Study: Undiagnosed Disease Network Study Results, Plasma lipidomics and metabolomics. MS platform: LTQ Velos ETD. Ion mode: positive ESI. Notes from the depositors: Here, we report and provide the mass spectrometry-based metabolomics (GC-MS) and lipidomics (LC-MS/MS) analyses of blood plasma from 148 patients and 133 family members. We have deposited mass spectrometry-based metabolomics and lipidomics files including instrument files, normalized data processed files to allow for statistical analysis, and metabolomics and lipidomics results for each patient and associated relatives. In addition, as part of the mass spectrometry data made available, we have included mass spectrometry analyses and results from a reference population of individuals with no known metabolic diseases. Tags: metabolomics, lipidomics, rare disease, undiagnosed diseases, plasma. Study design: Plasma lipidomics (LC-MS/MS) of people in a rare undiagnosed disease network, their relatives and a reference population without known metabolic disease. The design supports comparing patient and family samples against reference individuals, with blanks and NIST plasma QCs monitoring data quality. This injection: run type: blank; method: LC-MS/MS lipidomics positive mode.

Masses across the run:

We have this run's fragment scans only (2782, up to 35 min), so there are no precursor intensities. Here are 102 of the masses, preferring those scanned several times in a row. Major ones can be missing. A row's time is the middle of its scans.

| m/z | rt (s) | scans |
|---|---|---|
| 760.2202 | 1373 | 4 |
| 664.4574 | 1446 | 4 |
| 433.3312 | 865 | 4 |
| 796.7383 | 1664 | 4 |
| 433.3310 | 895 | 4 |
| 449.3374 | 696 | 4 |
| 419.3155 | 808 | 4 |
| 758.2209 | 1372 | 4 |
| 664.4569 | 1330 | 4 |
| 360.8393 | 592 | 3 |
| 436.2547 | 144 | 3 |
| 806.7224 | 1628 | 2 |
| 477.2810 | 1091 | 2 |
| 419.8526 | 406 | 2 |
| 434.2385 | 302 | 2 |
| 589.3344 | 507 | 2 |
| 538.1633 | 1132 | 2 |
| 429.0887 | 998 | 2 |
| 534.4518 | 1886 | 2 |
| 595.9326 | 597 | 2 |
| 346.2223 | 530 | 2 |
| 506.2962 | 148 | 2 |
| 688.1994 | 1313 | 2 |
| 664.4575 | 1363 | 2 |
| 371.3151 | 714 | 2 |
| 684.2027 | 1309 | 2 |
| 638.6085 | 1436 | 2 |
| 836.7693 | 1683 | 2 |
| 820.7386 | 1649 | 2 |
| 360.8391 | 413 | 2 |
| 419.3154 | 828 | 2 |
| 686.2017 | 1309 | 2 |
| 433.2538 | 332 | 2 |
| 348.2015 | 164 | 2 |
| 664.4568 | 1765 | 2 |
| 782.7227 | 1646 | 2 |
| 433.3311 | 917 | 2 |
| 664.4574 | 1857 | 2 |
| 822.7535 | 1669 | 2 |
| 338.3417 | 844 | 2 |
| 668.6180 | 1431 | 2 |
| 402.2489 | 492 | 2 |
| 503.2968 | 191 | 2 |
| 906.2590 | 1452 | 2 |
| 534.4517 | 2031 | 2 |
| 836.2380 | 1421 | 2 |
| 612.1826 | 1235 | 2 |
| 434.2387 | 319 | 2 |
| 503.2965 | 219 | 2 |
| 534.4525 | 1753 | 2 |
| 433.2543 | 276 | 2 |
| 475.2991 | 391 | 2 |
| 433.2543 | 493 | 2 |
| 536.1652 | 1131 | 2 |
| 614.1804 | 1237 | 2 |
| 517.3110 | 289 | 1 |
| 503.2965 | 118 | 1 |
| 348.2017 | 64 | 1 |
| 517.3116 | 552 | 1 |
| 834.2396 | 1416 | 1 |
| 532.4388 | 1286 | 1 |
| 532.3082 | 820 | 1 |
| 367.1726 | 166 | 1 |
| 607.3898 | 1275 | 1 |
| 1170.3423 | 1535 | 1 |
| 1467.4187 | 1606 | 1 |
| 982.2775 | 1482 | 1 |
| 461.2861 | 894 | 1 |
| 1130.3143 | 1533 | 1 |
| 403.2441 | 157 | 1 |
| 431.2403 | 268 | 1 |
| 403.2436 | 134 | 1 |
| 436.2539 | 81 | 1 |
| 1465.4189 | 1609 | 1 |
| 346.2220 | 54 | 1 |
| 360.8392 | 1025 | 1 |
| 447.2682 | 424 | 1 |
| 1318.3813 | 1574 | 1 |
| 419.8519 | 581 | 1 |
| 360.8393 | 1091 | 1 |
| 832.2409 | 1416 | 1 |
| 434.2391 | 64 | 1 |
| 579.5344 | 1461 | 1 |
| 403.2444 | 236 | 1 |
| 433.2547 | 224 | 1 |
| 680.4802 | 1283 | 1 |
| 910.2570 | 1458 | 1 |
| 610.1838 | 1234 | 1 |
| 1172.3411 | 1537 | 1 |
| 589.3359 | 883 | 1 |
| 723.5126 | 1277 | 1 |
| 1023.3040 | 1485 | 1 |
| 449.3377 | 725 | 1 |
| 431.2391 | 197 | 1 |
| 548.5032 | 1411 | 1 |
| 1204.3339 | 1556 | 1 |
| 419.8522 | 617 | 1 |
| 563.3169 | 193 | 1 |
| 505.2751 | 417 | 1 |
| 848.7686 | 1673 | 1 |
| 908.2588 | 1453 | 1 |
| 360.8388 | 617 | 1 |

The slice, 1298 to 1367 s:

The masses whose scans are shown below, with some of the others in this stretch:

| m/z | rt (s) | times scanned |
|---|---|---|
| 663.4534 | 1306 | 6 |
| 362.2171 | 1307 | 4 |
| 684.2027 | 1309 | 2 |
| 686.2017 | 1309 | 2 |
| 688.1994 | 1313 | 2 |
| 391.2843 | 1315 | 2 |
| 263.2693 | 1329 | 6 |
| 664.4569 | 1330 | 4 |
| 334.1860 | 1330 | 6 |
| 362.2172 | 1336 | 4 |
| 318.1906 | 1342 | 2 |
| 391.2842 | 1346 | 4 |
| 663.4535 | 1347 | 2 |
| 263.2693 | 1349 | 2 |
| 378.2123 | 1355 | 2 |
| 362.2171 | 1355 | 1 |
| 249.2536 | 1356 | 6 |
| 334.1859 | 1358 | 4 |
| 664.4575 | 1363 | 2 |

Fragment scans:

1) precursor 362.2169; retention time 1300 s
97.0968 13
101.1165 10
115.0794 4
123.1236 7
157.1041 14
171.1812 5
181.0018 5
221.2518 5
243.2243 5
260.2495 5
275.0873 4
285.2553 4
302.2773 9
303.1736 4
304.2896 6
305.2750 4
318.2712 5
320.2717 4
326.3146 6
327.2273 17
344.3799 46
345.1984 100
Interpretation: The ion is C17H32NO7+. A better scan would help confirm this.

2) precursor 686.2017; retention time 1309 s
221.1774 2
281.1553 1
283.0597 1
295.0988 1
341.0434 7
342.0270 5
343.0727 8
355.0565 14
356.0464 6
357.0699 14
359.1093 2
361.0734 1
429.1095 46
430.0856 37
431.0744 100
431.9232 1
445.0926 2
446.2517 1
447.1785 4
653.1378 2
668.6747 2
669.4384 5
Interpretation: Likely siloxane background ion. A better scan would help confirm this. (p = 0.93)

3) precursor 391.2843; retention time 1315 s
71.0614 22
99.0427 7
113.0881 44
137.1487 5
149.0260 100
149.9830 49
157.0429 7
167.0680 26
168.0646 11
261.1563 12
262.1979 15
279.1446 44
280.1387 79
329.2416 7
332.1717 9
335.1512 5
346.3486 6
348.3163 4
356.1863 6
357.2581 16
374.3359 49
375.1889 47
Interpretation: Tentative composition C24H39O4+. Much of the strong signal is not assigned to this ion.

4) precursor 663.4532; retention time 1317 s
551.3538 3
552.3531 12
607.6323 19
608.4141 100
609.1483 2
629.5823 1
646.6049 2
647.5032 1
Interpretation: [M+H]+ of C42H63O4P, probably Tris(2,4-di-tert-butylphenyl)phosphate, CC(C)(C)c1ccc(OP(=O)(Oc2ccc(C(C)(C)C)cc2C(C)(C)C)Oc2ccc(C(C)(C)C)cc2C(C)(C)C)c(C(C)(C)C)c1. A better scan would help confirm this. (p = 0.78).
Ranked candidates for C42H63O4P [M+H]+:
  Tris(2,4-di-tert-butylphenyl)phosphate, CC(C)(C)c1ccc(OP(=O)(Oc2ccc(C(C)(C)C)cc2C(C)(C)C)Oc2ccc(C(C)(C)C)cc2C(C)(C)C)c(C(C)(C)C)c1: 0.78
  none of these: 0.22

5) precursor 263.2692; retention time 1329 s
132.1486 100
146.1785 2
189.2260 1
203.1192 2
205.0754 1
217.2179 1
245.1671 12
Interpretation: Tentative composition C14H35N2O2+. A better scan would help confirm this. Much of the strong signal is not assigned to this ion.

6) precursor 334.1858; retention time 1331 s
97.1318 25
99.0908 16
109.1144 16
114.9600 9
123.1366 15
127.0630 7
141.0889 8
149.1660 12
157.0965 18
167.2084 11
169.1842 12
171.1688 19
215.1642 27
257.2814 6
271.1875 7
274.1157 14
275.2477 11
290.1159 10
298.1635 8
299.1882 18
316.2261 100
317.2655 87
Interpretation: Tentative composition C15H28NO7+. A better scan would help confirm this.

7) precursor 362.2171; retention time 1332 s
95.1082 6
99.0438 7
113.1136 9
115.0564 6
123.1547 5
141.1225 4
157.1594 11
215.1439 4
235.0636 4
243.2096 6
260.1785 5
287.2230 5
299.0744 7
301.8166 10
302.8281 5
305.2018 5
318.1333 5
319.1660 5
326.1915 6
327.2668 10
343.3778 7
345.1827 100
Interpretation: The ion is C17H32NO7+. A better scan would help confirm this.

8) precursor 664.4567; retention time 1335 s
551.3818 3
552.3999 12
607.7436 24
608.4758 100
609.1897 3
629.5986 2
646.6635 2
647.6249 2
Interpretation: Tentative composition C42H64O4P+. What was isolated is the M+1 isotope of that ion.

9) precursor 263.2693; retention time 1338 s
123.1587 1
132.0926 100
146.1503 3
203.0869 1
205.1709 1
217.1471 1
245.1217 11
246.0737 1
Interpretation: Tentative composition C14H35N2O2+. A better scan would help confirm this.

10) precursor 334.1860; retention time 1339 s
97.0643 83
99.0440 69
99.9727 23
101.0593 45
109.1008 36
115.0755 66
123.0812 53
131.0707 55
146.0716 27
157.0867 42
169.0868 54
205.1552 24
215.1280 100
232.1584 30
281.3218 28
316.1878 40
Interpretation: Tentative composition C15H28NO7+. (p = 0.61).
Annotated peaks:
  215.1280 C11H19O4+ (C4H9NO3 lost)
  157.0867 C8H13O3+ (C7H15NO4 lost)
  146.0716 C10H10O+•
  131.0707 C6H11O3+
  123.0812 C8H11O+
  115.0755 C6H11O2+
  109.1008 C8H13+
  101.0593 C5H9O2+
  99.0440 C5H7O2+
  97.0643 C6H9O+

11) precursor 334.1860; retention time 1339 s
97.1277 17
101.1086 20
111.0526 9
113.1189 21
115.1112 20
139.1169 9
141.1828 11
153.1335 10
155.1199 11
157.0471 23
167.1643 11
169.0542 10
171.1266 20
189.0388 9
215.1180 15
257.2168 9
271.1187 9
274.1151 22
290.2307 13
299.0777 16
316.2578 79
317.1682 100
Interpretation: Tentative composition C15H28NO7+. A better scan would help confirm this.

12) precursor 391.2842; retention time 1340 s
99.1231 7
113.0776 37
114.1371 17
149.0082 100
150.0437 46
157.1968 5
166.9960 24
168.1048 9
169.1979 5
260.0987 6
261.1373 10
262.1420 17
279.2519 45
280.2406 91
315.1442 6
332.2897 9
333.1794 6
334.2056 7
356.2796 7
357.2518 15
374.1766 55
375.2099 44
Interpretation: Tentative composition C24H39O4+. A better scan would help confirm this. Much of the strong signal is not assigned to this ion.

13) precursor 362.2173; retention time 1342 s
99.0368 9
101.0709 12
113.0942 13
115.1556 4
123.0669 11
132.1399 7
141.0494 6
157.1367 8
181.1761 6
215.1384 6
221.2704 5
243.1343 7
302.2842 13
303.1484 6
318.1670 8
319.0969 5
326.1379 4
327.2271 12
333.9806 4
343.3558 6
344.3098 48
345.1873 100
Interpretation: The ion is C17H32NO7+. A better scan would help confirm this.

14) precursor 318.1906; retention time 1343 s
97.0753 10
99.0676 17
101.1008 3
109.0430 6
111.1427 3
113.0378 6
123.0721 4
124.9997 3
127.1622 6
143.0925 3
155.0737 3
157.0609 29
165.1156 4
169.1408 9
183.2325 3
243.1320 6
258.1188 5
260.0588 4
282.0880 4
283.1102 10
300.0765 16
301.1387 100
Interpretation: The ion is C15H28NO6+. A better scan would help confirm this. Much of the strong signal is not assigned to this ion.

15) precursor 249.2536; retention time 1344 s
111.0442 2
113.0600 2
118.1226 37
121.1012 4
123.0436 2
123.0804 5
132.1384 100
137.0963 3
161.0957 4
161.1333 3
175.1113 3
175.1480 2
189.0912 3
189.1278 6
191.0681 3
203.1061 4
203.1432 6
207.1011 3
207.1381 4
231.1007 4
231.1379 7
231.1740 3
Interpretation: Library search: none. Formula: undetermined. Low-mass fragments fit 132.1384 C7H18NO+, 118.1226 C6H16NO+.

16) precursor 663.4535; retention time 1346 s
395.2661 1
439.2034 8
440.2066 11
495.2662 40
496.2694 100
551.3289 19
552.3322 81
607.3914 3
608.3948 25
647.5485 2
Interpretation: [M+H]+ of C42H63O4P, probably Tris(2,4-di-tert-butylphenyl)phosphate, CC(C)(C)c1ccc(OP(=O)(Oc2ccc(C(C)(C)C)cc2C(C)(C)C)Oc2ccc(C(C)(C)C)cc2C(C)(C)C)c(C(C)(C)C)c1.

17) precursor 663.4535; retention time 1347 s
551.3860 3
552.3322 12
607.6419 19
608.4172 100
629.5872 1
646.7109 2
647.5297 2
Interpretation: The ion is C42H64O4P+. A better scan would help confirm this.

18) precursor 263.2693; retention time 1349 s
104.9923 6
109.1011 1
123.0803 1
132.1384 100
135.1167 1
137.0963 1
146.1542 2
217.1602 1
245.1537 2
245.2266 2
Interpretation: Tentative composition C14H35N2O2+. (p = 0.74).
Annotated peaks:
  132.1384 C7H18NO+ (C7H17NO lost)

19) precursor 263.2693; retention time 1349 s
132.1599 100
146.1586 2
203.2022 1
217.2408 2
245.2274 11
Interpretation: Tentative composition C14H35N2O2+. A better scan would help confirm this. Much of the strong signal is not assigned to this ion.

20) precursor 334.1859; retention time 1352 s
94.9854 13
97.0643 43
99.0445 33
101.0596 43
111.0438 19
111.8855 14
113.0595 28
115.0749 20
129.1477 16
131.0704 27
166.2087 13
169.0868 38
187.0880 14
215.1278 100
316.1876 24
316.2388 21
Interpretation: Tentative composition C15H28NO7+. The call may need more than this one scan. (p = 0.81).
Annotated peaks:
  215.1278 C11H19O4+ (C4H9NO3 lost)
  131.0704 C6H11O3+
  115.0749 C6H11O2+
  113.0595 C6H9O2+
  111.0438 C6H7O2+
  101.0596 C5H9O2+
  99.0445 C5H7O2+
  97.0643 C6H9O+

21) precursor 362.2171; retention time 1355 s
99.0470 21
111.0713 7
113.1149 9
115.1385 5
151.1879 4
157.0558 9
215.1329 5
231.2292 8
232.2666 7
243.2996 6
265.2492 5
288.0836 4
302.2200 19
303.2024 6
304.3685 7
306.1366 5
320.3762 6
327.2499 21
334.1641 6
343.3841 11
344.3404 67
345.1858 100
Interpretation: The ion is C17H32NO7+. A better scan would help confirm this.

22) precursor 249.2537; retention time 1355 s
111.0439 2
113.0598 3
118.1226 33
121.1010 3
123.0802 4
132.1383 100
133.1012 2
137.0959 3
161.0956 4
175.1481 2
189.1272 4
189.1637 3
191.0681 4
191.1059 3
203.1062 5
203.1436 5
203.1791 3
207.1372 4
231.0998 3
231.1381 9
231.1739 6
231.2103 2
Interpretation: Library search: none. Formula: undetermined. Low-mass fragments fit 132.1383 C7H18NO+, 118.1226 C6H16NO+.

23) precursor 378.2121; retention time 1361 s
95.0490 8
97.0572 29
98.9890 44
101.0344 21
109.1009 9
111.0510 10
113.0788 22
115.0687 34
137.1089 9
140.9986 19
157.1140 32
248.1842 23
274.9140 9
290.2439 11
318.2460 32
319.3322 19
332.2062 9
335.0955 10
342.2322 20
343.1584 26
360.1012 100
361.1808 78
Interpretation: Tentative composition C17H32NO8+. A better scan would help confirm this.

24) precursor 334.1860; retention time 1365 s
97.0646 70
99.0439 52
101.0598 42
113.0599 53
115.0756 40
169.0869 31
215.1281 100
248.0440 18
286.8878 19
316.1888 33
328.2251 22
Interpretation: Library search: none. Ranked ion formulas (unconfirmed): C15H28NO7+ 0.61. Assuming C15H28NO7+: assigned product ions: 215.1281 C11H19O4+, 115.0756 C6H11O2+, 113.0599 C6H9O2+, 101.0598 C5H9O2+, 99.0439 C5H7O2+, 97.0646 C6H9O+.

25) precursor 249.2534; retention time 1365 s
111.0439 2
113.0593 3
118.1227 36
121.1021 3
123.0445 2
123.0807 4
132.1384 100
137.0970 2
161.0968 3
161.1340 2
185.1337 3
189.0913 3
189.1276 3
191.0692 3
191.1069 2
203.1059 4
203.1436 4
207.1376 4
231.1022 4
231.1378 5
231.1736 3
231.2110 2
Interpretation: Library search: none. Formula: undetermined. Low-mass fragments fit 132.1384 C7H18NO+, 118.1227 C6H16NO+.

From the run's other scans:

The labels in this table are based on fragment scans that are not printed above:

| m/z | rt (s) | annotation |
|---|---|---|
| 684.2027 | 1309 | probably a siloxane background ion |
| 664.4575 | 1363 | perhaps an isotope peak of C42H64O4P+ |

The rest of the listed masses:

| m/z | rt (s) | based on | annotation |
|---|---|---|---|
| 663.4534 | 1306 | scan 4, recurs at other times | likely Tris(2,4-di-tert-butylphenyl)phosphate, C42H63O4P [M+H]+, usually a lab contaminant (perhaps background, or a peak's tail) |
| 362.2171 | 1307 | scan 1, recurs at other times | probably C17H32NO7+ (perhaps background, or a peak's tail) |
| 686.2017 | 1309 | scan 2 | probably a siloxane background ion |
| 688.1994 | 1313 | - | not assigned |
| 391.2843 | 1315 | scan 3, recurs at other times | tentatively C24H39O4+ (the spectrum may be mixed) (perhaps background, or a peak's tail) |
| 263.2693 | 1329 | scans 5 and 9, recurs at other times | tentatively C14H35N2O2+ (the spectrum may be mixed) (perhaps background, or a peak's tail) |
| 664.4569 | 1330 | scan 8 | perhaps an isotope peak of C42H64O4P+ |
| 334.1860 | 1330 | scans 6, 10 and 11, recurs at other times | tentatively C15H28NO7+ (perhaps background, or a peak's tail) |
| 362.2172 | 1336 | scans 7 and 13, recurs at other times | probably C17H32NO7+ (perhaps background, or a peak's tail) |
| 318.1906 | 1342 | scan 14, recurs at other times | probably C15H28NO6+ (the spectrum may be mixed) (perhaps background, or a peak's tail) |
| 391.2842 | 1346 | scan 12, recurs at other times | tentatively C24H39O4+ (the spectrum may be mixed) (perhaps background, or a peak's tail) |
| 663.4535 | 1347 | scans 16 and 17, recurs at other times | likely Tris(2,4-di-tert-butylphenyl)phosphate, C42H63O4P [M+H]+, usually a lab contaminant (perhaps background, or a peak's tail) |
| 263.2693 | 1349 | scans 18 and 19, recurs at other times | tentatively C14H35N2O2+ (perhaps background, or a peak's tail) |
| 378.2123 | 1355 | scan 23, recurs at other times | tentatively C17H32NO8+ (perhaps background, or a peak's tail) |
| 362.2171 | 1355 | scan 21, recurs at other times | probably C17H32NO7+ (perhaps background, or a peak's tail) |
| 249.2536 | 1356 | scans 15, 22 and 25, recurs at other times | not assigned (perhaps background, or a peak's tail) |
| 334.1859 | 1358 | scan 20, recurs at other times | tentatively C15H28NO7+ (perhaps background, or a peak's tail) |